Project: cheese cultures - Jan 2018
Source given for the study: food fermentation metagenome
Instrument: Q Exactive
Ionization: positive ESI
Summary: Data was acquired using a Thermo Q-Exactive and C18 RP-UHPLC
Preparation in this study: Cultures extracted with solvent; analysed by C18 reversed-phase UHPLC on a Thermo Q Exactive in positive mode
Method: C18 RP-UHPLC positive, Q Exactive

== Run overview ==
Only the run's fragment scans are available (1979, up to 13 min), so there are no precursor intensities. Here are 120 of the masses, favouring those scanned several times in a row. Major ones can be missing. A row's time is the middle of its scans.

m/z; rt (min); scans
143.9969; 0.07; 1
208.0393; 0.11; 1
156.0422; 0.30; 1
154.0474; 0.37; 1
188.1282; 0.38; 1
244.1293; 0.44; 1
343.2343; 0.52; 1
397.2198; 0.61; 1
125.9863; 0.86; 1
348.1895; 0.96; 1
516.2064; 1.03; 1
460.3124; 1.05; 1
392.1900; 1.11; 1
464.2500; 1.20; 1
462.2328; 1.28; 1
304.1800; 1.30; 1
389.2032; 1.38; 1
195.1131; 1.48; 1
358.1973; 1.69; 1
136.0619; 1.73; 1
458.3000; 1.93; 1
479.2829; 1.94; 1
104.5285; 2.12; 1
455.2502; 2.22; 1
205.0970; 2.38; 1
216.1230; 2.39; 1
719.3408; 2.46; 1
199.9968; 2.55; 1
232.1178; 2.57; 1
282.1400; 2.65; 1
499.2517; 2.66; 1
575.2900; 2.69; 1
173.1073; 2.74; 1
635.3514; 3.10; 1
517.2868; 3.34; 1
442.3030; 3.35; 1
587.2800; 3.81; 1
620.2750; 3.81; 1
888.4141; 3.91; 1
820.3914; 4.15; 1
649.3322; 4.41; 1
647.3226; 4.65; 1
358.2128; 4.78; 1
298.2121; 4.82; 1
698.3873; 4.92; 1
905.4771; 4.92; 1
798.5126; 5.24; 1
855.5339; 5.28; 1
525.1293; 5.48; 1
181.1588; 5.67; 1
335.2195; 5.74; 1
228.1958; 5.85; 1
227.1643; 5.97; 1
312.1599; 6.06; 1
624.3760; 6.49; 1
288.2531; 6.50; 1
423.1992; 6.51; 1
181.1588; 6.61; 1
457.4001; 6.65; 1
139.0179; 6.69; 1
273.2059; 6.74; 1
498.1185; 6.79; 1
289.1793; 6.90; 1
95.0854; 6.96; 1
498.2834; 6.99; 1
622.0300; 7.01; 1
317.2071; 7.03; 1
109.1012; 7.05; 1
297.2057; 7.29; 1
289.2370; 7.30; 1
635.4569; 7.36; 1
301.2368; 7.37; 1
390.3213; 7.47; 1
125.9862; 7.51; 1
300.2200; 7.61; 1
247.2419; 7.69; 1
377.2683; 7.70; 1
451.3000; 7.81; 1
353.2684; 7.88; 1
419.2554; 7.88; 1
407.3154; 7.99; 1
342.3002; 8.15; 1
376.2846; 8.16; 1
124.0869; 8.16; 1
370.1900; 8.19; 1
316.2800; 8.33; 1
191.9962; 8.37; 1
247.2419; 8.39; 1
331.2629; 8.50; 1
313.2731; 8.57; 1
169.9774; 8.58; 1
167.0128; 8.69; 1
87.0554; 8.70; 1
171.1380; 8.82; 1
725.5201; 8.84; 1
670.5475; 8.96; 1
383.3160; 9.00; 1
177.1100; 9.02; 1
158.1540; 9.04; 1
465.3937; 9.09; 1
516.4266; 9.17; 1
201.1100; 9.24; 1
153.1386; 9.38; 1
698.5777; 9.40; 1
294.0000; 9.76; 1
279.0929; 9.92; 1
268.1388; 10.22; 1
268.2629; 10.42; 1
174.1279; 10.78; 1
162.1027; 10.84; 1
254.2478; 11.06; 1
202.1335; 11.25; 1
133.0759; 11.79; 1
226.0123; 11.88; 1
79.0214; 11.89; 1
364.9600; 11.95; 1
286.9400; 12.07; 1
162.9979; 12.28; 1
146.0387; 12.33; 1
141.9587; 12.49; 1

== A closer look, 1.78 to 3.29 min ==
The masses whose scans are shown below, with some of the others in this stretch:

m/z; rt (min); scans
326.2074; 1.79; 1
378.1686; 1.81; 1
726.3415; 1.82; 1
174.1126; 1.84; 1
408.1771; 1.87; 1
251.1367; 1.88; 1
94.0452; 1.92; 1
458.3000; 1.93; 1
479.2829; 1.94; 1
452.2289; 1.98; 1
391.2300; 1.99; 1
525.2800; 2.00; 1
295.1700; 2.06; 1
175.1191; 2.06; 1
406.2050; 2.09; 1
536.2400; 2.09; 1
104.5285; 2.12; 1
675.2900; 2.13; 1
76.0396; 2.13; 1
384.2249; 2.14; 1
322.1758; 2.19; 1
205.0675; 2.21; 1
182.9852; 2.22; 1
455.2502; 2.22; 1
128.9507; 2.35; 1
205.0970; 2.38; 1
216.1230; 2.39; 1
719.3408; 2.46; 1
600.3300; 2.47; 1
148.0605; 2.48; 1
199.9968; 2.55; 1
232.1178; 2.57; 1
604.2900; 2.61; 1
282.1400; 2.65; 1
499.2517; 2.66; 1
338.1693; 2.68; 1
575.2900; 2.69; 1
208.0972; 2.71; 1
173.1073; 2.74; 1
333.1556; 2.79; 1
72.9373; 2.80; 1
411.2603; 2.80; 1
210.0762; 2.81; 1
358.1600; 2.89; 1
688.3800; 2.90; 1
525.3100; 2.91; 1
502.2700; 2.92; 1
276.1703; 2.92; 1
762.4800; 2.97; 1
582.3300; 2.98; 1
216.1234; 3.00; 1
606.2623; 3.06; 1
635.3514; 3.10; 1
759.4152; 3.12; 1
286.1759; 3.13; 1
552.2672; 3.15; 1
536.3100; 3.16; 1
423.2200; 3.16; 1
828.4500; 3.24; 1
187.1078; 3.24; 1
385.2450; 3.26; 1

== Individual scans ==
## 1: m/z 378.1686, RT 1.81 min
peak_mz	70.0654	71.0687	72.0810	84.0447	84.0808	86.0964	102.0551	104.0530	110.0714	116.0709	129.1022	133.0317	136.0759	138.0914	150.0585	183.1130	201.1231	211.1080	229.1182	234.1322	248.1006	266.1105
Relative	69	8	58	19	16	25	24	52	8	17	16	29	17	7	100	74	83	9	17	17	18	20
[M+H]+ of C15H27N3O6S; a weak lead is Glu-Val-Met, CSCCC(NC(=O)C(NC(=O)C(N)CCC(=O)O)C(C)C)C(=O)O or something close to it. Confidence 0.53.
Assigned peaks:
- 70.0654 C4H8N+
- 72.0810 C4H10N+
- 84.0447 C4H6NO+
- 84.0808 C5H10N+
- 86.0964 C5H12N+
- 102.0551 C4H8NO2+
- 104.0530 C4H10NS+
- 110.0714 C5H8N3+
- 116.0709 C5H10NO2+
- 129.1022 C6H13N2O+
- 133.0317 C5H9O2S+
- 136.0759 C8H10NO+
- 138.0914 C8H12NO+
- 150.0585 C5H12NO2S+
- 183.1130 C9H15N2O2+
- 201.1231 C9H17N2O3+
- 211.1080 C10H15N2O3+
- 229.1182 C10H17N2O4+
- 234.1322 C14H20NS+

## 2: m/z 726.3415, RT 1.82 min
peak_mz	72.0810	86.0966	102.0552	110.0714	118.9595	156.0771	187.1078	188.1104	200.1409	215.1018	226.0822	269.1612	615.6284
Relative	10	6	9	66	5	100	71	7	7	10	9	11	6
Low-mass fragments fit 110.0714 C5H8N3+, 102.0552 C4H8NO2+, 86.0966 C5H12N+, 72.0810 C4H10N+.

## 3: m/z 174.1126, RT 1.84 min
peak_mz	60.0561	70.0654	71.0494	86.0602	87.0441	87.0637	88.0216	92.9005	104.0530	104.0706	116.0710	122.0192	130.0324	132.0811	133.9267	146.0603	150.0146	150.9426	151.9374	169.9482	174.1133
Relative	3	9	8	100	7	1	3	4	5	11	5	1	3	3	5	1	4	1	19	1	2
Likely formula C8H15NO3 ([M+H]+, ion C8H16NO3+). Confidence 0.97. Likely class: Carboxylic acids and derivatives.
Assigned peaks:
- 70.0654 C4H8N+
- 71.0494 C4H7O+
- 86.0602 C4H8NO+ loss of C4H8O2
- 87.0441 C4H7O2+ loss of C4H9NO
- 104.0706 C4H10NO2+ loss of C4H6O
- 116.0710 C5H10NO2+ loss of C3H6O
- 174.1133 C8H16NO3+ precursor

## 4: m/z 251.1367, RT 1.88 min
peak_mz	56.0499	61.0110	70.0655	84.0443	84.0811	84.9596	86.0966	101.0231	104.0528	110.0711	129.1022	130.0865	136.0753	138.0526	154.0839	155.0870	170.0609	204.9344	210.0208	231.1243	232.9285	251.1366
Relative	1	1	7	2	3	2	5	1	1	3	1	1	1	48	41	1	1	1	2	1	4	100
Likely formula C11H20N2O3 ([M+Na]+, ion C11H20N2NaO3+). Confidence 0.97. Likely class: Carboxylic acids and derivatives.
Assigned peaks:
- 70.0655 C4H8N+
- 84.0811 C5H10N+
- 86.0966 C5H12N+
- 138.0526 C5H9NNaO2+
- 154.0839 C6H13NNaO2+ loss of C5H7NO
- 251.1366 C11H20N2NaO3+ precursor
Ranked candidates for C11H20N2O3 [M+Na]+:
- Leucylproline, CC(C)CC(N)C(=O)N1CCCC1C(=O)O (19%)
- H-Ile-Pro-OH, CCC(C)C(N)C(=O)N1CCCC1C(=O)O (13%)
- Pro-ile, CCC(C)C(NC(=O)C1CCCN1)C(=O)O (5%)
- other (63%)

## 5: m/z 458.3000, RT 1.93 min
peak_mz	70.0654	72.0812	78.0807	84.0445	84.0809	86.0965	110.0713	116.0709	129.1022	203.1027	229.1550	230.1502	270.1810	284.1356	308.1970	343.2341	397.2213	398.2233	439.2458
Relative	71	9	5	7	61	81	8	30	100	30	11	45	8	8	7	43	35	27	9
Low-mass fragments fit 129.1022 C6H13N2O+, 116.0709 C5H10NO2+, 110.0713 C5H8N3+, 86.0965 C5H12N+, 84.0809 C5H10N+, 84.0445 C4H6NO+, 72.0812 C4H10N+, 70.0654 C4H8N+.

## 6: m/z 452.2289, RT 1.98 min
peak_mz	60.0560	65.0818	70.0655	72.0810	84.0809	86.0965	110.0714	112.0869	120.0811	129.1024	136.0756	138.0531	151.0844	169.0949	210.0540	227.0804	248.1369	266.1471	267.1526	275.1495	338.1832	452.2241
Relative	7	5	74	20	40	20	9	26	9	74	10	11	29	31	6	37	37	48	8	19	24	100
Low-mass fragments fit 136.0756 C8H10NO+, 129.1024 C6H13N2O+, 120.0811 C8H10N+, 112.0869 C5H10N3+, 110.0714 C5H8N3+, 86.0965 C5H12N+, 84.0809 C5H10N+, 72.0810 C4H10N+, 70.0655 C4H8N+.

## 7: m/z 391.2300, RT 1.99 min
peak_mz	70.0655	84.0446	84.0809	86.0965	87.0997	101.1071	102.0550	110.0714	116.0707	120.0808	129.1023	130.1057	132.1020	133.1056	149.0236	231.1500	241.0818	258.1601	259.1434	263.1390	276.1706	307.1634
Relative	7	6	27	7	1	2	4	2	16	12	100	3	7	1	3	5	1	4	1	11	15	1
Tentative formulas, best first: C15H31N6O6+, score 0.89. Top candidate: [M+H]+ of C15H30N6O6. Assuming C15H31N6O6+: fragments: 132.1020 C6H14NO2+, 129.1023 C6H13N2O+, 120.0808 C8H10N+, 116.0707 C5H10NO2+, 86.0965 C5H12N+, 84.0809 C5H10N+, 84.0446 C4H6NO+, 70.0655 C4H8N+.

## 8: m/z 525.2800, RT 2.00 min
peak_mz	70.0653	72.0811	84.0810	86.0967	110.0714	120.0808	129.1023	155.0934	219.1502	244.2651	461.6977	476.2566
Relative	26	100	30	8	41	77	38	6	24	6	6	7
Low-mass fragments fit 129.1023 C6H13N2O+, 120.0808 C8H10N+, 110.0714 C5H8N3+, 86.0967 C5H12N+, 84.0810 C5H10N+, 72.0811 C4H10N+, 70.0653 C4H8N+.

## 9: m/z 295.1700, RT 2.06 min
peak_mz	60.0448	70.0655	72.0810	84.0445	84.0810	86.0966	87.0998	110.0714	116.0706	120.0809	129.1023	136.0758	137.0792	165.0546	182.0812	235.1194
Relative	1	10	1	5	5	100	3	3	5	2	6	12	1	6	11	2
Low-mass fragments fit 129.1023 C6H13N2O+, 116.0706 C5H10NO2+, 86.0966 C5H12N+, 70.0655 C4H8N+.

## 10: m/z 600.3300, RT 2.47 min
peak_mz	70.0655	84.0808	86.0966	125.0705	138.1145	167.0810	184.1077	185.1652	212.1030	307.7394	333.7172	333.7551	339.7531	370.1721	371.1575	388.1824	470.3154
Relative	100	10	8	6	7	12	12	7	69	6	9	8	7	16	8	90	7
Low-mass fragments fit 86.0966 C5H12N+, 84.0808 C5H10N+, 70.0655 C4H8N+.

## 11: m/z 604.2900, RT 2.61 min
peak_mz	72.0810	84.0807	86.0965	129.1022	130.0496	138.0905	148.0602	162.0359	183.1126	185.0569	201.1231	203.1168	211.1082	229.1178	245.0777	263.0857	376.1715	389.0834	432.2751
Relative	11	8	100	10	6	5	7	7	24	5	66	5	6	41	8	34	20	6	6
Low-mass fragments fit 130.0496 C5H8NO3+, 129.1022 C6H13N2O+, 86.0965 C5H12N+, 84.0807 C5H10N+, 72.0810 C4H10N+.

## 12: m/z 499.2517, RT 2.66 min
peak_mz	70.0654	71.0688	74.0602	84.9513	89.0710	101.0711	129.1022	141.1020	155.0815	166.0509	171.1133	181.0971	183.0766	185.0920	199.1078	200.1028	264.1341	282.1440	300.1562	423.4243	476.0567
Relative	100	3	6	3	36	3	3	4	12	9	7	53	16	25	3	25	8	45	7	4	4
Low-mass fragments fit 171.1133 C8H15N2O2+, 155.0815 C7H11N2O2+, 89.0710 C3H9N2O+, 74.0602 C3H8NO+, 70.0654 C4H8N+. Tentative formulas, best first: C21H35N6O8+, score 0.09.

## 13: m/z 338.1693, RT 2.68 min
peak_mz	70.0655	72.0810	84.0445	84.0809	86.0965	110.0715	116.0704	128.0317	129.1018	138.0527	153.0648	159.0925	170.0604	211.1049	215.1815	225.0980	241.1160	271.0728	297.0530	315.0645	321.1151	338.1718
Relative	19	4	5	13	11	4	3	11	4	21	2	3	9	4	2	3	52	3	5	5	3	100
Low-mass fragments fit 116.0704 C5H10NO2+, 110.0715 C5H8N3+, 86.0965 C5H12N+, 84.0809 C5H10N+, 84.0445 C4H6NO+, 72.0810 C4H10N+, 70.0655 C4H8N+.

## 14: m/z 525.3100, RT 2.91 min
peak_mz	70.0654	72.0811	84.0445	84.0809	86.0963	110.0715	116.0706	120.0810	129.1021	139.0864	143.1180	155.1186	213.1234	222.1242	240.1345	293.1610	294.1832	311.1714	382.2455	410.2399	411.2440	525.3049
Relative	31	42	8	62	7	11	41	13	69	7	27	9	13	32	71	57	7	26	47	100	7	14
Low-mass fragments fit 155.1186 C8H15N2O+, 143.1180 C7H15N2O+, 139.0864 C7H11N2O+, 129.1021 C6H13N2O+, 120.0810 C8H10N+, 116.0706 C5H10NO2+, 110.0715 C5H8N3+, 86.0963 C5H12N+, 84.0809 C5H10N+, 84.0445 C4H6NO+, 72.0811 C4H10N+, 70.0654 C4H8N+. Tentative formulas, best first: C26H45N4O5S+, score 0.13.

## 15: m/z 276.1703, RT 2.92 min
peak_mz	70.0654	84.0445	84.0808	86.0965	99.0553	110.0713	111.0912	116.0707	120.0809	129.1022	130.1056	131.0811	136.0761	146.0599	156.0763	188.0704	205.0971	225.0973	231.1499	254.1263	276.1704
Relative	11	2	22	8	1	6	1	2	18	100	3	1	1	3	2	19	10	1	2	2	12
Tentative composition C15H22N3O2+. Confidence 0.60. Likely class: Carboxylic acids and derivatives.
Assigned peaks:
- 70.0654 C4H8N+
- 84.0808 C5H10N+
- 86.0965 C5H12N+
- 110.0713 C5H8N3+
- 120.0809 C8H10N+
- 129.1022 C6H13N2O+
- 188.0704 C11H10NO2+ loss of C4H12N2
- 205.0971 C11H13N2O2+ loss of C4H9N
- 276.1704 C15H22N3O2+ precursor
Ranked candidates for C15H23N3O3 [M+H-H2O]+:
- phenylalanyllysine, NCCCCC(NC(=O)C(N)Cc1ccccc1)C(=O)O (7%)
- Lysylphenylalanine, NCCCCC(N)C(=O)NC(Cc1ccccc1)C(=O)O (5%)
- other (88%)

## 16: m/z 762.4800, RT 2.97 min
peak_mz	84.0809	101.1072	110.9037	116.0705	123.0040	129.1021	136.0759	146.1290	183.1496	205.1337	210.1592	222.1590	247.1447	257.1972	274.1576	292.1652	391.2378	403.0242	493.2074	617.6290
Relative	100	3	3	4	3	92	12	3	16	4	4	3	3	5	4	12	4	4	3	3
Low-mass fragments fit 136.0759 C8H10NO+, 129.1021 C6H13N2O+, 84.0809 C5H10N+.

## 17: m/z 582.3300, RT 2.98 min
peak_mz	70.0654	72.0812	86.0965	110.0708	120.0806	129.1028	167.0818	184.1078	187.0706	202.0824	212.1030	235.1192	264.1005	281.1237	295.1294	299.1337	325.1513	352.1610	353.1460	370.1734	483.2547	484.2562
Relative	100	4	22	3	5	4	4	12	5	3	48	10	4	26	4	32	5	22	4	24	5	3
Low-mass fragments fit 86.0965 C5H12N+, 70.0654 C4H8N+.

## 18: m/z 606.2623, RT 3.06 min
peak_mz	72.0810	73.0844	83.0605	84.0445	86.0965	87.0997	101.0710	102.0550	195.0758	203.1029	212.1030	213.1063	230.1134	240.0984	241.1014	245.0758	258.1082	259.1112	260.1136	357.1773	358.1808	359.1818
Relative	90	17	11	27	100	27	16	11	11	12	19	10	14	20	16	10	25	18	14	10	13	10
Likely formula C24H39N5O13 ([M+H]+, ion C24H40N5O13+). This scan alone may not settle the call. Confidence 0.84.
Assigned peaks:
- 72.0810 C4H10N+
- 83.0605 C4H7N2+
- 84.0445 C4H6NO+
- 86.0965 C5H12N+
- 101.0710 C4H9N2O+
- 102.0550 C4H8NO2+
- 195.0758 C9H11N2O3+
- 203.1029 C8H15N2O4+
- 212.1030 C9H14N3O3+
- 230.1134 C9H16N3O4+
- 240.0984 C10H14N3O4+
- 241.1014 C19H13+
- 258.1082 C10H16N3O5+
- 259.1112 C19H15O+
- 357.1773 C15H25N4O6+
- 358.1808 C12H28N3O9+
- 359.1818 C16H27N2O7+

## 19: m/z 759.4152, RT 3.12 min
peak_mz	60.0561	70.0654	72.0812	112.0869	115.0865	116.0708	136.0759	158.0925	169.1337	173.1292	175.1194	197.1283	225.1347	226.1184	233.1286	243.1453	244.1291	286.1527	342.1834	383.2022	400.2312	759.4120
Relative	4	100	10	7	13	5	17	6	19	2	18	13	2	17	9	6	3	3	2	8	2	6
Low-mass fragments fit 169.1337 C9H17N2O+, 158.0925 C6H12N3O2+, 136.0759 C8H10NO+, 116.0708 C5H10NO2+, 115.0865 C5H11N2O+, 112.0869 C5H10N3+, 72.0812 C4H10N+, 70.0654 C4H8N+.

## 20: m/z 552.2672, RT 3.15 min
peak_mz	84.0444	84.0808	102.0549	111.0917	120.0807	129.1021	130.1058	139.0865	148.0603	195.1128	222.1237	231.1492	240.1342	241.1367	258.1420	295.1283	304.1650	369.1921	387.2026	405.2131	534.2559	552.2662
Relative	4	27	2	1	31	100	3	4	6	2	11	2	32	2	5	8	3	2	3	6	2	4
Low-mass fragments fit 129.1021 C6H13N2O+, 120.0807 C8H10N+, 84.0808 C5H10N+. Tentative formulas, best first: C25H38N5O9+, score 0.14; C28H39N3NaO7+, score 0.13.

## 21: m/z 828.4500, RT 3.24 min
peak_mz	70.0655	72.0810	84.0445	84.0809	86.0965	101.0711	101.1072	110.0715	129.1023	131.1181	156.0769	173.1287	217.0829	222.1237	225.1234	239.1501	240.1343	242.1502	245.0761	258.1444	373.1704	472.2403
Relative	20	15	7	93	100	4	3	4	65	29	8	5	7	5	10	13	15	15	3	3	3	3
Low-mass fragments fit 156.0769 C6H10N3O2+, 131.1181 C6H15N2O+, 129.1023 C6H13N2O+, 86.0965 C5H12N+, 84.0809 C5H10N+, 84.0445 C4H6NO+, 72.0810 C4H10N+, 70.0655 C4H8N+.

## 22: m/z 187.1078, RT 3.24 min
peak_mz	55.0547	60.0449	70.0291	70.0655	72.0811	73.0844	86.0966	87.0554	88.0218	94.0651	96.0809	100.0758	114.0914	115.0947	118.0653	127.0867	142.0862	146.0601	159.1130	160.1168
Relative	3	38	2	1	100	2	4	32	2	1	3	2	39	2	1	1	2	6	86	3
Composition C8H15N2O3+; not identified further. Confidence 1.00. Likely class: Carboxylic acids and derivatives. Possibly formed in the source.
Assigned peaks:
- 60.0449 C2H6NO+
- 72.0811 C4H10N+
- 87.0554 C3H7N2O+
- 114.0914 C6H12NO+ loss of C2H3NO2
- 159.1130 C7H15N2O2+ loss of CO

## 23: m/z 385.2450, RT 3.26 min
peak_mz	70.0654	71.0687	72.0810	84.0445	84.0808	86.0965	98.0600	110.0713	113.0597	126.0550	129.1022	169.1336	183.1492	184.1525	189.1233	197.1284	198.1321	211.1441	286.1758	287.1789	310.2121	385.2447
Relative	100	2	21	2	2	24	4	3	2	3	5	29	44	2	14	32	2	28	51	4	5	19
Likely formula C18H32N4O5 ([M+H]+, ion C18H33N4O5+). Confidence 1.00. Likely class: Polypeptides.
Assigned peaks:
- 70.0654 C4H8N+
- 72.0810 C4H10N+
- 86.0965 C5H12N+
- 129.1022 C6H13N2O+
- 169.1336 C9H17N2O+
- 183.1492 C10H19N2O+
- 189.1233 C8H17N2O3+
- 197.1284 C10H17N2O2+
- 211.1441 C11H19N2O2+
- 286.1758 C13H24N3O4+ loss of C5H9NO
- 310.2121 C16H28N3O3+ loss of C2H5NO2
- 385.2447 C18H33N4O5+ precursor
Ranked candidates for C18H32N4O5 [M+H]+:
- CC(C)CC(NC(=O)C1CCCN1C(=O)C(N)C(C)C)C(=O)NCC(=O)O (in silico) (14%)
- CCC(C)C(NC(=O)C1CCCN1C(=O)C(N)C(C)C)C(=O)NCC(=O)O (in silico) (5%)
- other (81%)

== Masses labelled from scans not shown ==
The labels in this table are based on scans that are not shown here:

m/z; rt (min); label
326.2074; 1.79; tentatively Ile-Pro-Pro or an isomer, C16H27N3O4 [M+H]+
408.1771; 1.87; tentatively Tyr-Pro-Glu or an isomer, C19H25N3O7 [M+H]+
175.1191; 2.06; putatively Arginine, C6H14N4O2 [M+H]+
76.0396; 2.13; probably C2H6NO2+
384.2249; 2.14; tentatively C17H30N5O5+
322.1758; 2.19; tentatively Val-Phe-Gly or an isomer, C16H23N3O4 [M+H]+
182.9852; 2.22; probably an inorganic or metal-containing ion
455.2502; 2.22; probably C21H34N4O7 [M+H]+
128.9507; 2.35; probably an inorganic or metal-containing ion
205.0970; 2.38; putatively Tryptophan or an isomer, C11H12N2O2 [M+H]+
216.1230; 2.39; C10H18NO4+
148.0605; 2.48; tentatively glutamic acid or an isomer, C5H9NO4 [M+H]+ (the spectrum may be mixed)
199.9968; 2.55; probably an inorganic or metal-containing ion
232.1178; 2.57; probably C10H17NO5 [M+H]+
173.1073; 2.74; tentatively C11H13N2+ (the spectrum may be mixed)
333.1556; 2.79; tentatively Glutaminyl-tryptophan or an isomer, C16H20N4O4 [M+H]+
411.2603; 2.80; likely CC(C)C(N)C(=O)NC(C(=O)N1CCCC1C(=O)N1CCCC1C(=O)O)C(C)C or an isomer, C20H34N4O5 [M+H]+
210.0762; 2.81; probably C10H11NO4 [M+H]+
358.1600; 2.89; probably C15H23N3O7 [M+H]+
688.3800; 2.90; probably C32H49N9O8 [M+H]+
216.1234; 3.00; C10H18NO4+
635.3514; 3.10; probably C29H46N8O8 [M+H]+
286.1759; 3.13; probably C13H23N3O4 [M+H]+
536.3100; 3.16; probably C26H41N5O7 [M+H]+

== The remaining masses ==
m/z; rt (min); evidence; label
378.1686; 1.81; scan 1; tentatively Glu-Val-Met or an isomer, C15H27N3O6S [M+H]+
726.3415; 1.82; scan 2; not assigned
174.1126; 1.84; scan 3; probably C8H15NO3 [M+H]+
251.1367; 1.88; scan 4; probably C11H20N2O3 [M+Na]+
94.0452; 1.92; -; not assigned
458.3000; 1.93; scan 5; not assigned
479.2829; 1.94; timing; probably [2M+Na]+ of the molecule that gives 251.1367 (C11H20N2O3)
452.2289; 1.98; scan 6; not assigned
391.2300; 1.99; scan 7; not assigned
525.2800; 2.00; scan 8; not assigned
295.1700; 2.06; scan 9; not assigned
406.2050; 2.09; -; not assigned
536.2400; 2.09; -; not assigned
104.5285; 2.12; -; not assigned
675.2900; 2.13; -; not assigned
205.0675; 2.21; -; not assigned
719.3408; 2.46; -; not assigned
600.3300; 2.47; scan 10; not assigned
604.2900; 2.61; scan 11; not assigned
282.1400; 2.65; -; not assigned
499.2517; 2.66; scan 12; not assigned
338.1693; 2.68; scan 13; not assigned
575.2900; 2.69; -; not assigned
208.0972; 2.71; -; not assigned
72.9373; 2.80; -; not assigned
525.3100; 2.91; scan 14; not assigned
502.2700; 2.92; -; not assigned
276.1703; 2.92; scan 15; tentatively C15H22N3O2+
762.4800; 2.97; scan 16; not assigned
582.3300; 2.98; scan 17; not assigned
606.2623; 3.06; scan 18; probably C24H39N5O13 [M+H]+
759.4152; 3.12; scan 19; not assigned
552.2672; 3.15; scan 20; not assigned
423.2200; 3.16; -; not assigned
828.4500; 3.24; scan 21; not assigned
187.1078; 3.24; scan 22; C8H15N2O3+
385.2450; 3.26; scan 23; probably C18H32N4O5 [M+H]+

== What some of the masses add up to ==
- At 1.88 min, 2 masses probably come from one molecule, C11H20N2O3: 251.1367 [M+Na]+ and 479.2829 [2M+Na]+.